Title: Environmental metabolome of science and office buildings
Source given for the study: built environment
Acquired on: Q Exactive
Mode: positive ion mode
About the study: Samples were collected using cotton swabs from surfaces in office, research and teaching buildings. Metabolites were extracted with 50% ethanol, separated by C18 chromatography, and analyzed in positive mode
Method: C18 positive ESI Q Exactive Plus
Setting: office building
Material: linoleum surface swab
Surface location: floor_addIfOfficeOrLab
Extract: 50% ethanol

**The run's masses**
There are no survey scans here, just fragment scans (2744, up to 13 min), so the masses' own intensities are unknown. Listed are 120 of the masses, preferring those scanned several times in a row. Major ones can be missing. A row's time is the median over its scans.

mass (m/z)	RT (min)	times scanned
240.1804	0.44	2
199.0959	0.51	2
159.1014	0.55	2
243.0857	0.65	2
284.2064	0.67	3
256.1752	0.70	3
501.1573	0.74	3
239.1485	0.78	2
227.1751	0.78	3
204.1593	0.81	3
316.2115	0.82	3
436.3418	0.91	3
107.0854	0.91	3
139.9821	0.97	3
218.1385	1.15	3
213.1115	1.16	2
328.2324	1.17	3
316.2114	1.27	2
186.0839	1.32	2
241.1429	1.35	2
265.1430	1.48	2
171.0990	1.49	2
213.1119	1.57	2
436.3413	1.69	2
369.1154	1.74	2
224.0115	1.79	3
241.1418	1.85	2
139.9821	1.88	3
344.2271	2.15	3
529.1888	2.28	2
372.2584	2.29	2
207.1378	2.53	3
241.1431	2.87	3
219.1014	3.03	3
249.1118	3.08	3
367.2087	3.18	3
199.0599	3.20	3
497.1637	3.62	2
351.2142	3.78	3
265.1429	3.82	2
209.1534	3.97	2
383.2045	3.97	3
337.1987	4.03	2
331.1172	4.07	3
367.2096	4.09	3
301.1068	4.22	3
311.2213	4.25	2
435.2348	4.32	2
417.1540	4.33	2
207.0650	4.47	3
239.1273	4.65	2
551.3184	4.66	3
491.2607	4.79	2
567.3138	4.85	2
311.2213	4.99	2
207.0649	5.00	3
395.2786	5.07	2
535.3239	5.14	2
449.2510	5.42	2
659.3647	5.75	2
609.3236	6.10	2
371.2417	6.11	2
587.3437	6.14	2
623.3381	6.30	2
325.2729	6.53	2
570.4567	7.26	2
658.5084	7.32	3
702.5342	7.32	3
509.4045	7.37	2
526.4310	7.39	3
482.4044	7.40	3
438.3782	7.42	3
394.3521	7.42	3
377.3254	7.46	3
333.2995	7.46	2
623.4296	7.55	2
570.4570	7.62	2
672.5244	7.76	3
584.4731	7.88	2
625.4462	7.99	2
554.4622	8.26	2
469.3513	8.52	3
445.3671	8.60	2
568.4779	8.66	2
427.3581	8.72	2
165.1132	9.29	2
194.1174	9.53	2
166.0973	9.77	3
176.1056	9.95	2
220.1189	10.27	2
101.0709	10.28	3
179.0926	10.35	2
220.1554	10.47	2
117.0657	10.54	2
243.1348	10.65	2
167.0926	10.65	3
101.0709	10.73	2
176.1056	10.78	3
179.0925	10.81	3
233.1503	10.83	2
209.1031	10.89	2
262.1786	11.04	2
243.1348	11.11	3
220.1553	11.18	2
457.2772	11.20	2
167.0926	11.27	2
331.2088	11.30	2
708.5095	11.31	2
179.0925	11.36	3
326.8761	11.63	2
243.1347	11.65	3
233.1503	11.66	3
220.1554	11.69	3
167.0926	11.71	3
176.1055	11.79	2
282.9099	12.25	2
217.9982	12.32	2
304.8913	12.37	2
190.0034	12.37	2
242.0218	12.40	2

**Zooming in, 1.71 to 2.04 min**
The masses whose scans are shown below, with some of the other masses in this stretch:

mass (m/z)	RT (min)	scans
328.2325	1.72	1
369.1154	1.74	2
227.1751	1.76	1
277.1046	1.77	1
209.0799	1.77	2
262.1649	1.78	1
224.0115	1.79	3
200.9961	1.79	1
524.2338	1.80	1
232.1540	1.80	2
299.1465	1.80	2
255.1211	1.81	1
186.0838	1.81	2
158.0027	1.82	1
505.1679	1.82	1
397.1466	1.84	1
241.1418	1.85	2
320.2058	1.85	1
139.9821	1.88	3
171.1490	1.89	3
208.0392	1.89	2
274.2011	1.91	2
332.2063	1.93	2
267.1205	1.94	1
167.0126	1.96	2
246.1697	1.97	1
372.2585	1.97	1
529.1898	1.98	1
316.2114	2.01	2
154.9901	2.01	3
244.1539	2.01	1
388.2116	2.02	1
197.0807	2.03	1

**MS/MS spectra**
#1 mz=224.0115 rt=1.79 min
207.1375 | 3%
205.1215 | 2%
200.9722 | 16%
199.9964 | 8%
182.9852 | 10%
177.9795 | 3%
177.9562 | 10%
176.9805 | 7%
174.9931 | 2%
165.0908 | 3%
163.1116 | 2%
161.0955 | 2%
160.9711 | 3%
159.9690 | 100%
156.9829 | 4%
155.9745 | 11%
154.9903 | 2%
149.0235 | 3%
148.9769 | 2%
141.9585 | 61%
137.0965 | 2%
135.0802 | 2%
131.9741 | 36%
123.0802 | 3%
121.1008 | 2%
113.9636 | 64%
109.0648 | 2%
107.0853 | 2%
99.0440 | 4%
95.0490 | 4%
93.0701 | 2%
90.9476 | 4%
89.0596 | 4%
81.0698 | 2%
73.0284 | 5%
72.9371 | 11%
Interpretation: Likely iron adduct ion: FeC7H10N3O2+. Confidence 0.86.

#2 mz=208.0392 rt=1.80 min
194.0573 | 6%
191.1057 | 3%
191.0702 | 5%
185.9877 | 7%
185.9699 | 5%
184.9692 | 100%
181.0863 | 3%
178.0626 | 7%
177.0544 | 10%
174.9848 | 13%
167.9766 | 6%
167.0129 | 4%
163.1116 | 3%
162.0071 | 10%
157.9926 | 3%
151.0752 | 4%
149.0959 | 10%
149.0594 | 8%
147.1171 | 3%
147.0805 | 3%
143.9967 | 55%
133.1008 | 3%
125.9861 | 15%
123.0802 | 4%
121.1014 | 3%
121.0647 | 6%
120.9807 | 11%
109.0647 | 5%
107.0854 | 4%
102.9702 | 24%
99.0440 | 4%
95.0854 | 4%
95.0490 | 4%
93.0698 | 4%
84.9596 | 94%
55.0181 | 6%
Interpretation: Low-mass fragments fit 55.0181 C3H3O+. No confident formula. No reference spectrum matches.

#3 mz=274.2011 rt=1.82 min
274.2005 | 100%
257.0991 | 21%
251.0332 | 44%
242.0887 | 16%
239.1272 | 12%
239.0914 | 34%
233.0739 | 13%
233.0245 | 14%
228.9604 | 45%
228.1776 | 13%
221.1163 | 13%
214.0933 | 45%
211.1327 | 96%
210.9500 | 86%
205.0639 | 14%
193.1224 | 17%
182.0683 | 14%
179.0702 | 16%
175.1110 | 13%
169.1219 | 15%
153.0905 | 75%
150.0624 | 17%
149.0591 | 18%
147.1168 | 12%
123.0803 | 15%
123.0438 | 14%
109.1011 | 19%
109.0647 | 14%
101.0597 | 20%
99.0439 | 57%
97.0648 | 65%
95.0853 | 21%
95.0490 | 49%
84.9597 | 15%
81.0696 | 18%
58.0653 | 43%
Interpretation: Tentative composition C14H28NO4+.

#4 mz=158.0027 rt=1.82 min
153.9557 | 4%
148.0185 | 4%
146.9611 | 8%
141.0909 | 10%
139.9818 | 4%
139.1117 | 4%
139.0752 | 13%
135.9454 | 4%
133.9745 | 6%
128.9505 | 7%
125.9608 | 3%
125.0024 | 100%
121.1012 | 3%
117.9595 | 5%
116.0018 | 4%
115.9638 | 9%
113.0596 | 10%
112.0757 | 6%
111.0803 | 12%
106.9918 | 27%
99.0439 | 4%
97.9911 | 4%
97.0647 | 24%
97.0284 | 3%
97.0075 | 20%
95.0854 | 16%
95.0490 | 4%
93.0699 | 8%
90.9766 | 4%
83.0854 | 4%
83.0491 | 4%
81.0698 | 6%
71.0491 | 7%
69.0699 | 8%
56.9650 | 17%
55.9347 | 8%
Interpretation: No confident formula. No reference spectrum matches.

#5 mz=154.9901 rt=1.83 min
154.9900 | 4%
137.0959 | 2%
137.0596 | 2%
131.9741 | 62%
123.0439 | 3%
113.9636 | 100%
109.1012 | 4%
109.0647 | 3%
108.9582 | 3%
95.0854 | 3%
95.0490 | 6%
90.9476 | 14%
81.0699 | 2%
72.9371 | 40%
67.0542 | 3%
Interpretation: Reads as inorganic or metal-containing ion. Confidence 0.80.

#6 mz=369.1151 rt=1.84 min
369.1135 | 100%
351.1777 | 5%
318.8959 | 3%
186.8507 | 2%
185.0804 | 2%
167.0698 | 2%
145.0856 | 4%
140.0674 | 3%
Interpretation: Tentative composition C15H22NaO9+. A better scan would help confirm this.

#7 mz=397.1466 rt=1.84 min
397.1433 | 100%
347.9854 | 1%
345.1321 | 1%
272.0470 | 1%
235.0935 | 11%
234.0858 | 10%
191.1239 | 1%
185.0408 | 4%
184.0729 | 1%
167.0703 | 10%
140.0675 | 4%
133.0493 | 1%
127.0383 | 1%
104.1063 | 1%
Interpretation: Precursor loses C6H10O5 to 235.0935. Low-mass fragments fit 167.0703 C9H11O3+, 133.0493 C5H9O4+, 127.0383 C6H7O3+. No confident formula. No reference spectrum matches.

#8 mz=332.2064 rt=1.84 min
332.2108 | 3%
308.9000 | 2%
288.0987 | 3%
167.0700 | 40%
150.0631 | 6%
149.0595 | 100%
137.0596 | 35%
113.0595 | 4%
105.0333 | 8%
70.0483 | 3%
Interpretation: Ion C16H30NO6+, likely [M+NH4]+ of C16H26O6; structure open. A better scan would help confirm this. Confidence 0.72.
Peak formulas, by exact mass: 167.0700 = C9H11O3+; 149.0595 = C9H9O2+; 137.0596 = C8H9O2+; 113.0595 = C6H9O2+; 105.0333 = C7H5O+

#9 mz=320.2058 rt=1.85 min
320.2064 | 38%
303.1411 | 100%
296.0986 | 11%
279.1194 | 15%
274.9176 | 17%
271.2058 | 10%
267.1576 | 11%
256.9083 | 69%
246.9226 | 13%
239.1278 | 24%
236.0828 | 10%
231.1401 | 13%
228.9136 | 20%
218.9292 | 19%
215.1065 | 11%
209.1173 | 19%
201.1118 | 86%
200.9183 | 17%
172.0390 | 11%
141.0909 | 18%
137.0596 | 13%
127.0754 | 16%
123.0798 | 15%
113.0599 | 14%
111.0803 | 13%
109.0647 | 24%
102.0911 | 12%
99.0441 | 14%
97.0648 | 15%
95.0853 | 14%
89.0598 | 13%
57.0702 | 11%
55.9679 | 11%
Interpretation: Tentative composition C15H30NO6+. A better scan would help confirm this.

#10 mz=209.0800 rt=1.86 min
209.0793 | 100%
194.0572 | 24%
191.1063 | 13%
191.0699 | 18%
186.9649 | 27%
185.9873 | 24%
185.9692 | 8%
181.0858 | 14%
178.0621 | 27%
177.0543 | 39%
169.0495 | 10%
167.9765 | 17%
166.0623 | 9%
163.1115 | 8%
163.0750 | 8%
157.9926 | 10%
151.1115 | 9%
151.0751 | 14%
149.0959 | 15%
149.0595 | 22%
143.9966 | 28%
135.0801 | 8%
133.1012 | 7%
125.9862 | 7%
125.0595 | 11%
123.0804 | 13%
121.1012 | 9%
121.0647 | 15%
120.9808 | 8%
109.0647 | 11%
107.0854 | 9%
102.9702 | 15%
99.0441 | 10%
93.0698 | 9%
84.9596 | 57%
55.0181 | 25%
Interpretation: Tentative composition C11H13O4+. A better scan would help confirm this. Confidence 0.79.
Peak formulas, by exact mass: 209.0793 = C11H13O4+ precursor; 194.0572 = C10H10O4+•; 191.0699 = C11H11O3+ (H2O lost); 181.0858 = C10H13O3+ (CO lost); 178.0621 = C10H10O3+•; 177.0543 = C10H9O3+ (CH4O lost); 169.0495 = C8H9O4+ (C3H4 lost); 166.0623 = C9H10O3+•; 163.0750 = C10H11O2+ (CH2O2 lost); 151.0751 = C9H11O2+ (C2H2O2 lost); 149.0595 = C9H9O2+ (C2H4O2 lost); 135.0801 = C9H11O+ (C2H2O3 lost); 125.0595 = C7H9O2+ (C4H4O2 lost); 123.0804 = C8H11O+ (C3H2O3 lost); 121.1012 = C9H13+ (C2O4 lost); 121.0647 = C8H9O+ (C3H4O3 lost); 109.0647 = C7H9O+ (C4H4O3 lost); 107.0854 = C8H11+ (C3H2O4 lost); 99.0441 = C5H7O2+ (C6H6O2 lost); 93.0698 = C7H9+ (C4H4O4 lost); 55.0181 = C3H3O+ (C8H10O3 lost)

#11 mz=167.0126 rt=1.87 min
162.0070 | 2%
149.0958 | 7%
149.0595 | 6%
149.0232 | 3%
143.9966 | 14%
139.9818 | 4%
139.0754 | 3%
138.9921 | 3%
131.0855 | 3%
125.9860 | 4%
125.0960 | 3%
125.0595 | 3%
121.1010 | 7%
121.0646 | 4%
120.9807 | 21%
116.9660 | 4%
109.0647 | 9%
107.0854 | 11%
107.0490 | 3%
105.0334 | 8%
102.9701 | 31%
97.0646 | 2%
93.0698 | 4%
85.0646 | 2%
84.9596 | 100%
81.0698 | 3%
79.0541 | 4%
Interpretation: Reads as inorganic or metal-containing ion. Confidence 0.80.

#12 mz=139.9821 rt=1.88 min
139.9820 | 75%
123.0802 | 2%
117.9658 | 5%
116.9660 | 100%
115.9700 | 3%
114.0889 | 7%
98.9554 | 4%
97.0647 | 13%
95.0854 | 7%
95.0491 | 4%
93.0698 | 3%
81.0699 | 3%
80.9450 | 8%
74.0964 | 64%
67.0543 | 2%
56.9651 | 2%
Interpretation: Reads as inorganic or metal-containing ion. A better scan would help confirm this. Confidence 0.78.

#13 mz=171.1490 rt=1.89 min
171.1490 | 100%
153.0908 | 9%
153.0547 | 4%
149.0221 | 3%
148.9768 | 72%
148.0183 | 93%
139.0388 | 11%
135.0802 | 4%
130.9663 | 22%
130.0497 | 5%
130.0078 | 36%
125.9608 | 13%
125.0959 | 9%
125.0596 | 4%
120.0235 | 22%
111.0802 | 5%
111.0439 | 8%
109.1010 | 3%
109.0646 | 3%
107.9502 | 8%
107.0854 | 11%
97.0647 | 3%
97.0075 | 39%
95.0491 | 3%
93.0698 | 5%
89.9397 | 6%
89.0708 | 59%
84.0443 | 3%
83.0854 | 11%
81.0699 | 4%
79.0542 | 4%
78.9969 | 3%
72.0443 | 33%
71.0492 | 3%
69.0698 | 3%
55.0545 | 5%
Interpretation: The ion is C9H19N2O+. A better scan would help confirm this. Some main peaks are unassigned, so the spectrum may be mixed.

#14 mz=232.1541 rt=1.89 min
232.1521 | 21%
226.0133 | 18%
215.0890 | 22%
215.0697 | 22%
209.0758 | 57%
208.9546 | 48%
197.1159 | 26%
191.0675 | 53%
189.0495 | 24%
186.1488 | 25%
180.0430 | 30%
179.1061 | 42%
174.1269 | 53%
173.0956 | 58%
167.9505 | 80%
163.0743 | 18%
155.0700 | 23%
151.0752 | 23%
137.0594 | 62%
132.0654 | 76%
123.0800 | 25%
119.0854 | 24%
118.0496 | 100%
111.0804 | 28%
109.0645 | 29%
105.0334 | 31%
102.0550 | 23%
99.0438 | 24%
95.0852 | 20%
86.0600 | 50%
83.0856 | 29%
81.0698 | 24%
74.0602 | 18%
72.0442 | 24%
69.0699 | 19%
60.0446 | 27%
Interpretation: Tentative composition C11H22NO4+. Confidence 0.81.
Peak formulas, by exact mass: 232.1521 = C11H22NO4+ precursor; 186.1488 = C10H20NO2+ (CH2O2 lost); 179.1061 = C11H15O2+ (2 H2O + NH3 lost); 155.0700 = C8H11O3+; 151.0752 = C9H11O2+; 137.0594 = C8H9O2+; 123.0800 = C8H11O+; 119.0854 = C9H11+; 111.0804 = C7H11O+ (C4H11NO3 lost); 109.0645 = C7H9O+; 105.0334 = C7H5O+; 99.0438 = C5H7O2+ (C6H15NO2 lost); 95.0852 = C7H11+ (C4H11NO4 lost); 83.0856 = C6H11+ (C5H11NO4 lost); 81.0698 = C6H9+ (C5H13NO4 lost); 69.0699 = C5H9+ (C6H13NO4 lost)

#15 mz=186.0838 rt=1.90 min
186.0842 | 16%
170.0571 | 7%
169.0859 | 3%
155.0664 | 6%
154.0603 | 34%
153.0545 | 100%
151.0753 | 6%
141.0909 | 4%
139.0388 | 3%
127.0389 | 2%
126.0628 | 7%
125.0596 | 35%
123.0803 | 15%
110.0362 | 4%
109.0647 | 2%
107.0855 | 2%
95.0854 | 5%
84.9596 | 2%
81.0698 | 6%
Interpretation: Likely 3,4,5-Trimethoxyphenol, COc1cc(O)cc(OC)c1OC or a close isomer (C9H12O4, [M+H]+). Confidence 0.73. Class: Phenols. The selected precursor is its M+1 isotope peak.

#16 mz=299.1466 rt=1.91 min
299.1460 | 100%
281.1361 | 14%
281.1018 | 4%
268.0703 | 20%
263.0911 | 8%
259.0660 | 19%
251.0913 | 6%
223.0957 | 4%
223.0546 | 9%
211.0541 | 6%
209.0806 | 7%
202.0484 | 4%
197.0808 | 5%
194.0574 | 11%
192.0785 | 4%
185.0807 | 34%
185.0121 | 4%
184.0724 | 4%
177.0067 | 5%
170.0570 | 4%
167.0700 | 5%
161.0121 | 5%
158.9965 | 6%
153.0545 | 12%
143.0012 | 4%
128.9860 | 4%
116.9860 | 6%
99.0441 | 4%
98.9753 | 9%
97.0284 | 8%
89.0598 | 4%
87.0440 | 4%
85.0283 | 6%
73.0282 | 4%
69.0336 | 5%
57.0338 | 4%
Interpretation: Tentative composition C13H24NaO6+.

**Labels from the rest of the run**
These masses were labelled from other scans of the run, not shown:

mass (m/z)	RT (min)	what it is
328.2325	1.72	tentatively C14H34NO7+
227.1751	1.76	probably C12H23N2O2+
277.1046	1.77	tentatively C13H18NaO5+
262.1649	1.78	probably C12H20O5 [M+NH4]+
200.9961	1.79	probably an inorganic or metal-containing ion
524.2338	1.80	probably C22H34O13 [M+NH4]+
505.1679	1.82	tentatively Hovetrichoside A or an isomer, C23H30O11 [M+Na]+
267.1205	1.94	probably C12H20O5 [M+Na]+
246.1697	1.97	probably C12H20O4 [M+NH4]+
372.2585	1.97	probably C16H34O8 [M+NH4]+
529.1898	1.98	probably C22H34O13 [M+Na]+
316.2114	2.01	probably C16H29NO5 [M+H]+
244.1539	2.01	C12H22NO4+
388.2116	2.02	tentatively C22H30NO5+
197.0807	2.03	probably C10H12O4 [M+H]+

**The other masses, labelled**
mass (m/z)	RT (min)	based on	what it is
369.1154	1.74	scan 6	tentatively C15H22NaO9+
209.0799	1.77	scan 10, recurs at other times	tentatively C11H13O4+ (perhaps background, or a peak's tail)
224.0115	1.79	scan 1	probably an iron adduct ion
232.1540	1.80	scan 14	tentatively C11H22NO4+
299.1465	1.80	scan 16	tentatively C13H24NaO6+
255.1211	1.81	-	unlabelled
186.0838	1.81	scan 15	perhaps an isotope peak of C9H13O4+
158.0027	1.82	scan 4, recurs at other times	unlabelled (perhaps background, or a peak's tail)
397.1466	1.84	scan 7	unlabelled
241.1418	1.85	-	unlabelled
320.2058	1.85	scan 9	tentatively C15H30NO6+
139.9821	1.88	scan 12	probably an inorganic or metal-containing ion
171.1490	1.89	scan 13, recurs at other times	probably C9H19N2O+ (the spectrum may be mixed) (perhaps background, or a peak's tail)
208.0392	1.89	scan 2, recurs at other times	unlabelled (perhaps background, or a peak's tail)
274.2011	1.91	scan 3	tentatively C14H28NO4+
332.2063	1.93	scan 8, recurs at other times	probably C16H26O6 [M+NH4]+ (perhaps background, or a peak's tail)
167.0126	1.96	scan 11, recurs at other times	probably an inorganic or metal-containing ion (perhaps background, or a peak's tail)
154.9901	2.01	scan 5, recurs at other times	probably an inorganic or metal-containing ion (perhaps background, or a peak's tail)